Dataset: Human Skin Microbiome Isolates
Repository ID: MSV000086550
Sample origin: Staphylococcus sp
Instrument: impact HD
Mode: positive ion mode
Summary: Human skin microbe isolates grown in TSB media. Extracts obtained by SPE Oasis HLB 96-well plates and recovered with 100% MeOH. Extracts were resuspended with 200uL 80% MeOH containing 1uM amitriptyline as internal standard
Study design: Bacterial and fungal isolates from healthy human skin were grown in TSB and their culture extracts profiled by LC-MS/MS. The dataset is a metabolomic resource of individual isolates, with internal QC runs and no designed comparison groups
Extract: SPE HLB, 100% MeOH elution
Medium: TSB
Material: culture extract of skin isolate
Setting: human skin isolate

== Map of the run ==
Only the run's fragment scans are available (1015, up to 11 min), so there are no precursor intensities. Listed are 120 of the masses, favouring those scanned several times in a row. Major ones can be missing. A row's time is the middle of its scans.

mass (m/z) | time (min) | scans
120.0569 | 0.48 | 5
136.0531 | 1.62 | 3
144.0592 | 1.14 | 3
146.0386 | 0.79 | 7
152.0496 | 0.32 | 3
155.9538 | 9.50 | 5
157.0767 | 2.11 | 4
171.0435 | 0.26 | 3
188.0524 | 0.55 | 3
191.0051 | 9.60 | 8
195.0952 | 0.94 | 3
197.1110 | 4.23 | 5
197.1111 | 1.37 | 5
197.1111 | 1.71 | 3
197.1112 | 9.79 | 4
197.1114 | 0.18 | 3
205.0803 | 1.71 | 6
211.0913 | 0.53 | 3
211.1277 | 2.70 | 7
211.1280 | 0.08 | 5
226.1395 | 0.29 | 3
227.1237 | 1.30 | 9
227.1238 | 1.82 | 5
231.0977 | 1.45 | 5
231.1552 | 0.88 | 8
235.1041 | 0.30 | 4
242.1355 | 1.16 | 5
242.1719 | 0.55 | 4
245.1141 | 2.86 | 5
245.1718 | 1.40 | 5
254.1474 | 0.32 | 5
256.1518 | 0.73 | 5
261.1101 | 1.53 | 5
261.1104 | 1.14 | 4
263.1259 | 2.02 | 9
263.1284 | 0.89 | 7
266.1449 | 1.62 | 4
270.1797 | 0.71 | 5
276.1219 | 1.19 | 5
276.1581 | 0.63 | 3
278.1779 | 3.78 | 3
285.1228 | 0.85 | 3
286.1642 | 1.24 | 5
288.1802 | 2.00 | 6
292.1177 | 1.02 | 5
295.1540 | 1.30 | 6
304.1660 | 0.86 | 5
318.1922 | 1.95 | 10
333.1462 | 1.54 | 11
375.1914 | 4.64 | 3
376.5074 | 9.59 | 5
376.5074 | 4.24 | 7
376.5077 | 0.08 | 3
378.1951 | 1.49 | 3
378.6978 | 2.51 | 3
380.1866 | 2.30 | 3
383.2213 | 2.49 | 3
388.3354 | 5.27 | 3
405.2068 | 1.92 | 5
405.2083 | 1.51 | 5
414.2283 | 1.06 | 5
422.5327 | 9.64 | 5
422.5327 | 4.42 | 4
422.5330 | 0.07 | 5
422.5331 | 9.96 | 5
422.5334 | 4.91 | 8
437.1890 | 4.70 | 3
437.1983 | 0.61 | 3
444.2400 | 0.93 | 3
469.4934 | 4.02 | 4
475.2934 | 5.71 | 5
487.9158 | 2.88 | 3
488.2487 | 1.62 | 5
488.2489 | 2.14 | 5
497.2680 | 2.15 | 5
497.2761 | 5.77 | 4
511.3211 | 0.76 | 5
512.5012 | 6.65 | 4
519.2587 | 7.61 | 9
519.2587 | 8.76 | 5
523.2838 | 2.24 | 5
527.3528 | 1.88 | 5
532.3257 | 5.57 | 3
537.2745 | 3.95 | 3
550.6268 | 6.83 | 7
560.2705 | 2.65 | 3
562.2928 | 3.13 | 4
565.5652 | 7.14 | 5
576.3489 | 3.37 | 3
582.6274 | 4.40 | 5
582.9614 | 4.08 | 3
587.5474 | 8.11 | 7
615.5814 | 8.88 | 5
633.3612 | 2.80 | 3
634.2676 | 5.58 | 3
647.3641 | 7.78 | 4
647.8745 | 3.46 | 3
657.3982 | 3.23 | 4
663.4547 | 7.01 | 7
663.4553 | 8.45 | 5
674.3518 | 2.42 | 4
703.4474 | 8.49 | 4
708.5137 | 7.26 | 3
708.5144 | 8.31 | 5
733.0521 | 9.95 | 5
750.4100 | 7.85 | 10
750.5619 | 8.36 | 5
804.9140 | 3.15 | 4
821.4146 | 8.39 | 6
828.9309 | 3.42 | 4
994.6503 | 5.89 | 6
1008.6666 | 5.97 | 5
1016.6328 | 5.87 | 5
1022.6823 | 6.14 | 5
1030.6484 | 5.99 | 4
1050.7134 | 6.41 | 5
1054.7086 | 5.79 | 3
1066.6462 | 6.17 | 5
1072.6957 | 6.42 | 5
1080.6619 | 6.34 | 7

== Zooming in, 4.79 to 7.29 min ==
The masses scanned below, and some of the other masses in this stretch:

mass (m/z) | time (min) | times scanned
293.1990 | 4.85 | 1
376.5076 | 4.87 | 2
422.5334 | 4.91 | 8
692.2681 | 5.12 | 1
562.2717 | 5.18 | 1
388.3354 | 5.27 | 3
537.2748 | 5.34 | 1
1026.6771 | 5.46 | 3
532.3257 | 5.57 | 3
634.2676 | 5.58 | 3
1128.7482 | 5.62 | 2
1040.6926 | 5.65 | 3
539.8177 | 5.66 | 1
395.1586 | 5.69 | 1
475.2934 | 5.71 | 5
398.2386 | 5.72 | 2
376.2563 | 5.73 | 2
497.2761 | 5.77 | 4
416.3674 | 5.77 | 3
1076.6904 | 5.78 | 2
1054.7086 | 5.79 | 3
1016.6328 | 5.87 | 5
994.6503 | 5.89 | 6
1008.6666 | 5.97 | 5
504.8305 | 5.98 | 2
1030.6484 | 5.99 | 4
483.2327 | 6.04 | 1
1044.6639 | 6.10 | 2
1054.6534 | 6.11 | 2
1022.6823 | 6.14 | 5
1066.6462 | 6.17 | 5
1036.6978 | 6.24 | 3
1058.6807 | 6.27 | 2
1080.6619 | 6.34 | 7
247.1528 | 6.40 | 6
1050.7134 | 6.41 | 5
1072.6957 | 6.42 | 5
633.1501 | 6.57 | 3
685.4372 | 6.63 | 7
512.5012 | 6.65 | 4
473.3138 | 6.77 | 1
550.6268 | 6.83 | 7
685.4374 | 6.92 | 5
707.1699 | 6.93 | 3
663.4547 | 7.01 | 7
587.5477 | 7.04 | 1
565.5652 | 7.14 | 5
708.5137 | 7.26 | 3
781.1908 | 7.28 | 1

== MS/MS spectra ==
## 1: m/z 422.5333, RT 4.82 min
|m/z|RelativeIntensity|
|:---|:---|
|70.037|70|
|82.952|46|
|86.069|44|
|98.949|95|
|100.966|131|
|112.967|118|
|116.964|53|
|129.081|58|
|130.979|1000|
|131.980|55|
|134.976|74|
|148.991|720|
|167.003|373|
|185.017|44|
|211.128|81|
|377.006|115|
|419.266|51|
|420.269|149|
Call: Likely inorganic or metal-containing ion.

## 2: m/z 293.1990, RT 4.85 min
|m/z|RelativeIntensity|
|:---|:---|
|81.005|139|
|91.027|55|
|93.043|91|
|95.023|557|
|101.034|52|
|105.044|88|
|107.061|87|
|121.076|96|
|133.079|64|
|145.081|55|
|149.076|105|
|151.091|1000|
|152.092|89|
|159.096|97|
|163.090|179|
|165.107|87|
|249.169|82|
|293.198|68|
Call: By mass alone: 121.076 C7H9N2+.

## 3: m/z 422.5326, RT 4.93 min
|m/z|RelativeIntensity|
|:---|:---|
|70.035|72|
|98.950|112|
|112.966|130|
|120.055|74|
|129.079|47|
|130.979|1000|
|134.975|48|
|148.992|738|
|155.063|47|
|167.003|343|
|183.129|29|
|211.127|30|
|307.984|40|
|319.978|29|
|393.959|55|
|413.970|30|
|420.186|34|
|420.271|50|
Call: Likely inorganic or metal-containing ion.

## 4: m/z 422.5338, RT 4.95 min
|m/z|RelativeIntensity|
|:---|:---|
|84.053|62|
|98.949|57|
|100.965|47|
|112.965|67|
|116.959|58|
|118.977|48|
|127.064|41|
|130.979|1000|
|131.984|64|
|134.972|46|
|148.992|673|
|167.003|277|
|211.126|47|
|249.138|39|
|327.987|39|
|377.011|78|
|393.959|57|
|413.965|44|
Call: Likely inorganic or metal-containing ion.

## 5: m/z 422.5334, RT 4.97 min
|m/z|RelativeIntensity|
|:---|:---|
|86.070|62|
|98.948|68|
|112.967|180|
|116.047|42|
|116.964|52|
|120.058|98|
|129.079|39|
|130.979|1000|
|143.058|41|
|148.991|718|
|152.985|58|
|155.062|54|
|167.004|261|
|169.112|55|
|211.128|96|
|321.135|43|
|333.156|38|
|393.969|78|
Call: Likely inorganic or metal-containing ion.

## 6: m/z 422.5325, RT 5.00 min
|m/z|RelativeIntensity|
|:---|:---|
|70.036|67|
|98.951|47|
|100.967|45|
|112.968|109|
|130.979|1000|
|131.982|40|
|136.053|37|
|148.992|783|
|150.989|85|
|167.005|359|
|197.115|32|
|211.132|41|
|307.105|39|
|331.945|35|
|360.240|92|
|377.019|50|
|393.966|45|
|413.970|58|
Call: Likely inorganic or metal-containing ion.

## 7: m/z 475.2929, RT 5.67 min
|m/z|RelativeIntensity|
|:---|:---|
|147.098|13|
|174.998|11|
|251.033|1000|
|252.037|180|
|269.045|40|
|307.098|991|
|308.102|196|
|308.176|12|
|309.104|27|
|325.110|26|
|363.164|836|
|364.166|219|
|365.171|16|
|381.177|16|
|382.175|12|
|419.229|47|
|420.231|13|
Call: Ion formula probably C26H35N8O+. Another ion of the same compound would help confirm this. Much of the strong signal is not assigned to this ion.

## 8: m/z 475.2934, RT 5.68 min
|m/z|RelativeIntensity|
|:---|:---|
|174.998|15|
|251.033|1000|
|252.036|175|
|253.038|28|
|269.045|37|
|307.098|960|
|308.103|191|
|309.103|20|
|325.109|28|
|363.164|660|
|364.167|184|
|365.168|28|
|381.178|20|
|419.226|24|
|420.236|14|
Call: Ion formula probably C26H35N8O+. Another ion of the same compound would help confirm this.

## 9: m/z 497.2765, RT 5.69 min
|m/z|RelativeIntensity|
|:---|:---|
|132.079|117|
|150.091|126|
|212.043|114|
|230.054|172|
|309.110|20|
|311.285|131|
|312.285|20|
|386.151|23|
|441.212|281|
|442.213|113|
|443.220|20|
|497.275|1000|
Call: Ion formula probably C26H34N8NaO+. This scan alone may not settle the call.

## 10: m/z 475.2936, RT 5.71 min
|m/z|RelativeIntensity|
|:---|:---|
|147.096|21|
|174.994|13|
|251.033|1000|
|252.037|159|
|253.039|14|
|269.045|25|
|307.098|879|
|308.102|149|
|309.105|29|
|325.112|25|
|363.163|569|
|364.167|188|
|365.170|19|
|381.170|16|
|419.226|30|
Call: Ion formula probably C26H35N8O+. Another ion of the same compound would help confirm this. Much of the strong signal is not assigned to this ion.

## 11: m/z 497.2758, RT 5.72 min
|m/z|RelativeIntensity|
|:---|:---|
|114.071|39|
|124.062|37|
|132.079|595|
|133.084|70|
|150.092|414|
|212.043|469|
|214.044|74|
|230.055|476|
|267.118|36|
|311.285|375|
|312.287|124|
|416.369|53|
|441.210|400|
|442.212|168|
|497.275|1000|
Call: Ion formula probably C27H37N4O5+. This scan alone may not settle the call.

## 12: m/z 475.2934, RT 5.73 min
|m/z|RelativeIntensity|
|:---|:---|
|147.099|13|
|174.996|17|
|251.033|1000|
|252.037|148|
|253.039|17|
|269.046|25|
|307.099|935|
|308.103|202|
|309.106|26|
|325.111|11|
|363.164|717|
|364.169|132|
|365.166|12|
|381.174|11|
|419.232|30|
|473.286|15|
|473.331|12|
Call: Ion formula probably C26H35N8O+. Another ion of the same compound would help confirm this. Much of the strong signal is not assigned to this ion.

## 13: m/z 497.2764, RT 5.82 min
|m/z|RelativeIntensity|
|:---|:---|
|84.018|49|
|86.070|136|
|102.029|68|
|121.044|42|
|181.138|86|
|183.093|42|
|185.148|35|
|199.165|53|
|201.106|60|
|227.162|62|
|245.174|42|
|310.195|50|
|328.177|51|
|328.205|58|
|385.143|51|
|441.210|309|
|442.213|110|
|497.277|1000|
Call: Ion formula probably C27H37N4O5+. This scan alone may not settle the call.

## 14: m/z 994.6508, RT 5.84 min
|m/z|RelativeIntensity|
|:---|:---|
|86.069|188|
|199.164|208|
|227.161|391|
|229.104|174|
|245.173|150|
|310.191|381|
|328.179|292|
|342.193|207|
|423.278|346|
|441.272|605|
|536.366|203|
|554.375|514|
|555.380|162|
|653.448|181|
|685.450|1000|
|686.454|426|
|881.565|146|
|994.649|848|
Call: No annotation.

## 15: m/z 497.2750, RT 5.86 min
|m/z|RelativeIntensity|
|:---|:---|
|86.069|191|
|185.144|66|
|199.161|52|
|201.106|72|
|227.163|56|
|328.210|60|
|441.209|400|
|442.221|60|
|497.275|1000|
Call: Ion formula probably C27H37N4O5+. This scan alone may not settle the call.

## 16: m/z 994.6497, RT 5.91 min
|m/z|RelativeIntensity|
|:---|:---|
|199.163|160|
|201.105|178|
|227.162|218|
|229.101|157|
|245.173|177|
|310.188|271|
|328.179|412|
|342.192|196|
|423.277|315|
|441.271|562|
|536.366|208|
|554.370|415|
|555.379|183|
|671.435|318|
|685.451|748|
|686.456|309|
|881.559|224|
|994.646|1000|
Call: Ion formula probably C50H88N7O13+. This spectrum alone may not be enough to confirm it.
Peak formulas, by exact mass:
- 227.162 C9H19N6O+
- 229.101 C18H13+
- 245.173 C9H21N6O2+
- 310.188 C14H24N5O3+
- 342.192 C18H24N5O2+
- 555.379 C33H51N2O5+
- 881.559 C44H77N6O12+ (C6H11NO lost)
- 994.646 C50H88N7O13+ precursor

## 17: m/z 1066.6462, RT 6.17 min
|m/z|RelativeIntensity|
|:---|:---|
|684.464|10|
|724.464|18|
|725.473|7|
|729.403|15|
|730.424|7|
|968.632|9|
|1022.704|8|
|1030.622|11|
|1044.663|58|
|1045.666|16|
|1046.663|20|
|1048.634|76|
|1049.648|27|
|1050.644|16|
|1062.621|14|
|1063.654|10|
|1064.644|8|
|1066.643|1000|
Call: Precursor loses H2O to 1048.634, 2 H2O to 1030.622.

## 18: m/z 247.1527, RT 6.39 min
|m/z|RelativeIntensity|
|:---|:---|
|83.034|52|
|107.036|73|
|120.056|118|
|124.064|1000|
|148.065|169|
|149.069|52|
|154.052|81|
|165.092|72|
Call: Unknown.

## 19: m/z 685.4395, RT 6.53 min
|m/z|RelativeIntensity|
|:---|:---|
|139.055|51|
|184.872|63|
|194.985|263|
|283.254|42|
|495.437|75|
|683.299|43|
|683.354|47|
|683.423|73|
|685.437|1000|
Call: Ion formula probably C42H63NaO4P+. This scan alone may not settle the call.

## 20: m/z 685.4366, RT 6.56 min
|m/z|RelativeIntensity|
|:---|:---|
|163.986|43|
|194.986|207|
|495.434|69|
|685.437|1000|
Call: Ion formula probably C42H63NaO4P+. This scan alone may not settle the call.

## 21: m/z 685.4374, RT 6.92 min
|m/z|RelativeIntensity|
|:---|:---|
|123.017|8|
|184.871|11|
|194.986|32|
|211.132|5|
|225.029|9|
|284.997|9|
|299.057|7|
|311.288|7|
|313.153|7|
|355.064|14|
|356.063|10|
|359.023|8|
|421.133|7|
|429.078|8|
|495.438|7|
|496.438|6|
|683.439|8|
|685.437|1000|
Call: Ion formula C42H63NaO4P+; adduct and structure open. Another ion of the same compound would help confirm this.

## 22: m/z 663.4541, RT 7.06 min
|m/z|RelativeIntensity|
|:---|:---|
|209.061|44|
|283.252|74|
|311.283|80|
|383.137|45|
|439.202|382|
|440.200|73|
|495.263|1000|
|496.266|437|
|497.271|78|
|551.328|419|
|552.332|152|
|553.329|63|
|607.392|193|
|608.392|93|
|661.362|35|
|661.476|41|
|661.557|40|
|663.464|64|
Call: Ion formula C42H64O4P+; adduct and structure open. This scan alone may not settle the call.

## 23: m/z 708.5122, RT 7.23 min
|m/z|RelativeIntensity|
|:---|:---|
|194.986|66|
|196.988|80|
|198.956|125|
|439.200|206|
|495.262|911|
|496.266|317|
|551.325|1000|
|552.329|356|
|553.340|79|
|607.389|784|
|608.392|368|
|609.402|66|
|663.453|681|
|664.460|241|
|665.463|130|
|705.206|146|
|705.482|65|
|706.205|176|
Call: Precursor loses C2H7N to 663.453. Ranked ion formulas (unconfirmed): C37H76NO7P2+, score 0.10.

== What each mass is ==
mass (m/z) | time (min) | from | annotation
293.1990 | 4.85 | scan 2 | unlabelled
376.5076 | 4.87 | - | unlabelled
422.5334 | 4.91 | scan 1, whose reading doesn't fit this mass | unlabelled
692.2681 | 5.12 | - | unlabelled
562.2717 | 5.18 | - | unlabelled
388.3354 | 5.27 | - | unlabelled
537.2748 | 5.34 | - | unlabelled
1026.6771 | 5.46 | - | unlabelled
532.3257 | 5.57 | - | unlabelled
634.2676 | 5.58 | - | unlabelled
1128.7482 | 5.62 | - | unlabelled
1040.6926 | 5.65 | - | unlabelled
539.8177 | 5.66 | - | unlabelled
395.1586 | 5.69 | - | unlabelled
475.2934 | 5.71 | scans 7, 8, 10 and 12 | tentatively C26H35N8O+ (the spectrum may be mixed)
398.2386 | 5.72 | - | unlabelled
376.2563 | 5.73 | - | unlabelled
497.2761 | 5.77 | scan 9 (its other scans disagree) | tentatively C26H34N8NaO+
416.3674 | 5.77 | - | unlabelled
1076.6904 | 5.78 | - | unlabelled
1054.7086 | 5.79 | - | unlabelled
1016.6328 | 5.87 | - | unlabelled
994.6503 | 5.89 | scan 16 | tentatively C50H88N7O13+
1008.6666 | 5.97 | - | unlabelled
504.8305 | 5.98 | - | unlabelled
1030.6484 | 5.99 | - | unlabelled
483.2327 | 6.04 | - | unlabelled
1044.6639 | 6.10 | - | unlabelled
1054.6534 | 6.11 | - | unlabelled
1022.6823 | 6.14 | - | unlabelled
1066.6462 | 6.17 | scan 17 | unlabelled
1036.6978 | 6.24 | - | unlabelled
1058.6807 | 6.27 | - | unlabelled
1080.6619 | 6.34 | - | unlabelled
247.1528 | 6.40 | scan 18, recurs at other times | unlabelled (perhaps background, or a peak's tail)
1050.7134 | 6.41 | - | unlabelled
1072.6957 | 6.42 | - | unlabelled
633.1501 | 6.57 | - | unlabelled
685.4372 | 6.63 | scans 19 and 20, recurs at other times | tentatively C42H63NaO4P+ (perhaps background, or a peak's tail)
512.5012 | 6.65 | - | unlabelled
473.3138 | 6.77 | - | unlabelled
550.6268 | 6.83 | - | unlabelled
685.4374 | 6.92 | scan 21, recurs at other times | probably C42H63NaO4P+ (perhaps background, or a peak's tail)
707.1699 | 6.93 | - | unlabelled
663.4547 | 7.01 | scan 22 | probably C42H64O4P+
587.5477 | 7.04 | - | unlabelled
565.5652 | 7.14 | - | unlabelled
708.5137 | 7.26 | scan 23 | unlabelled
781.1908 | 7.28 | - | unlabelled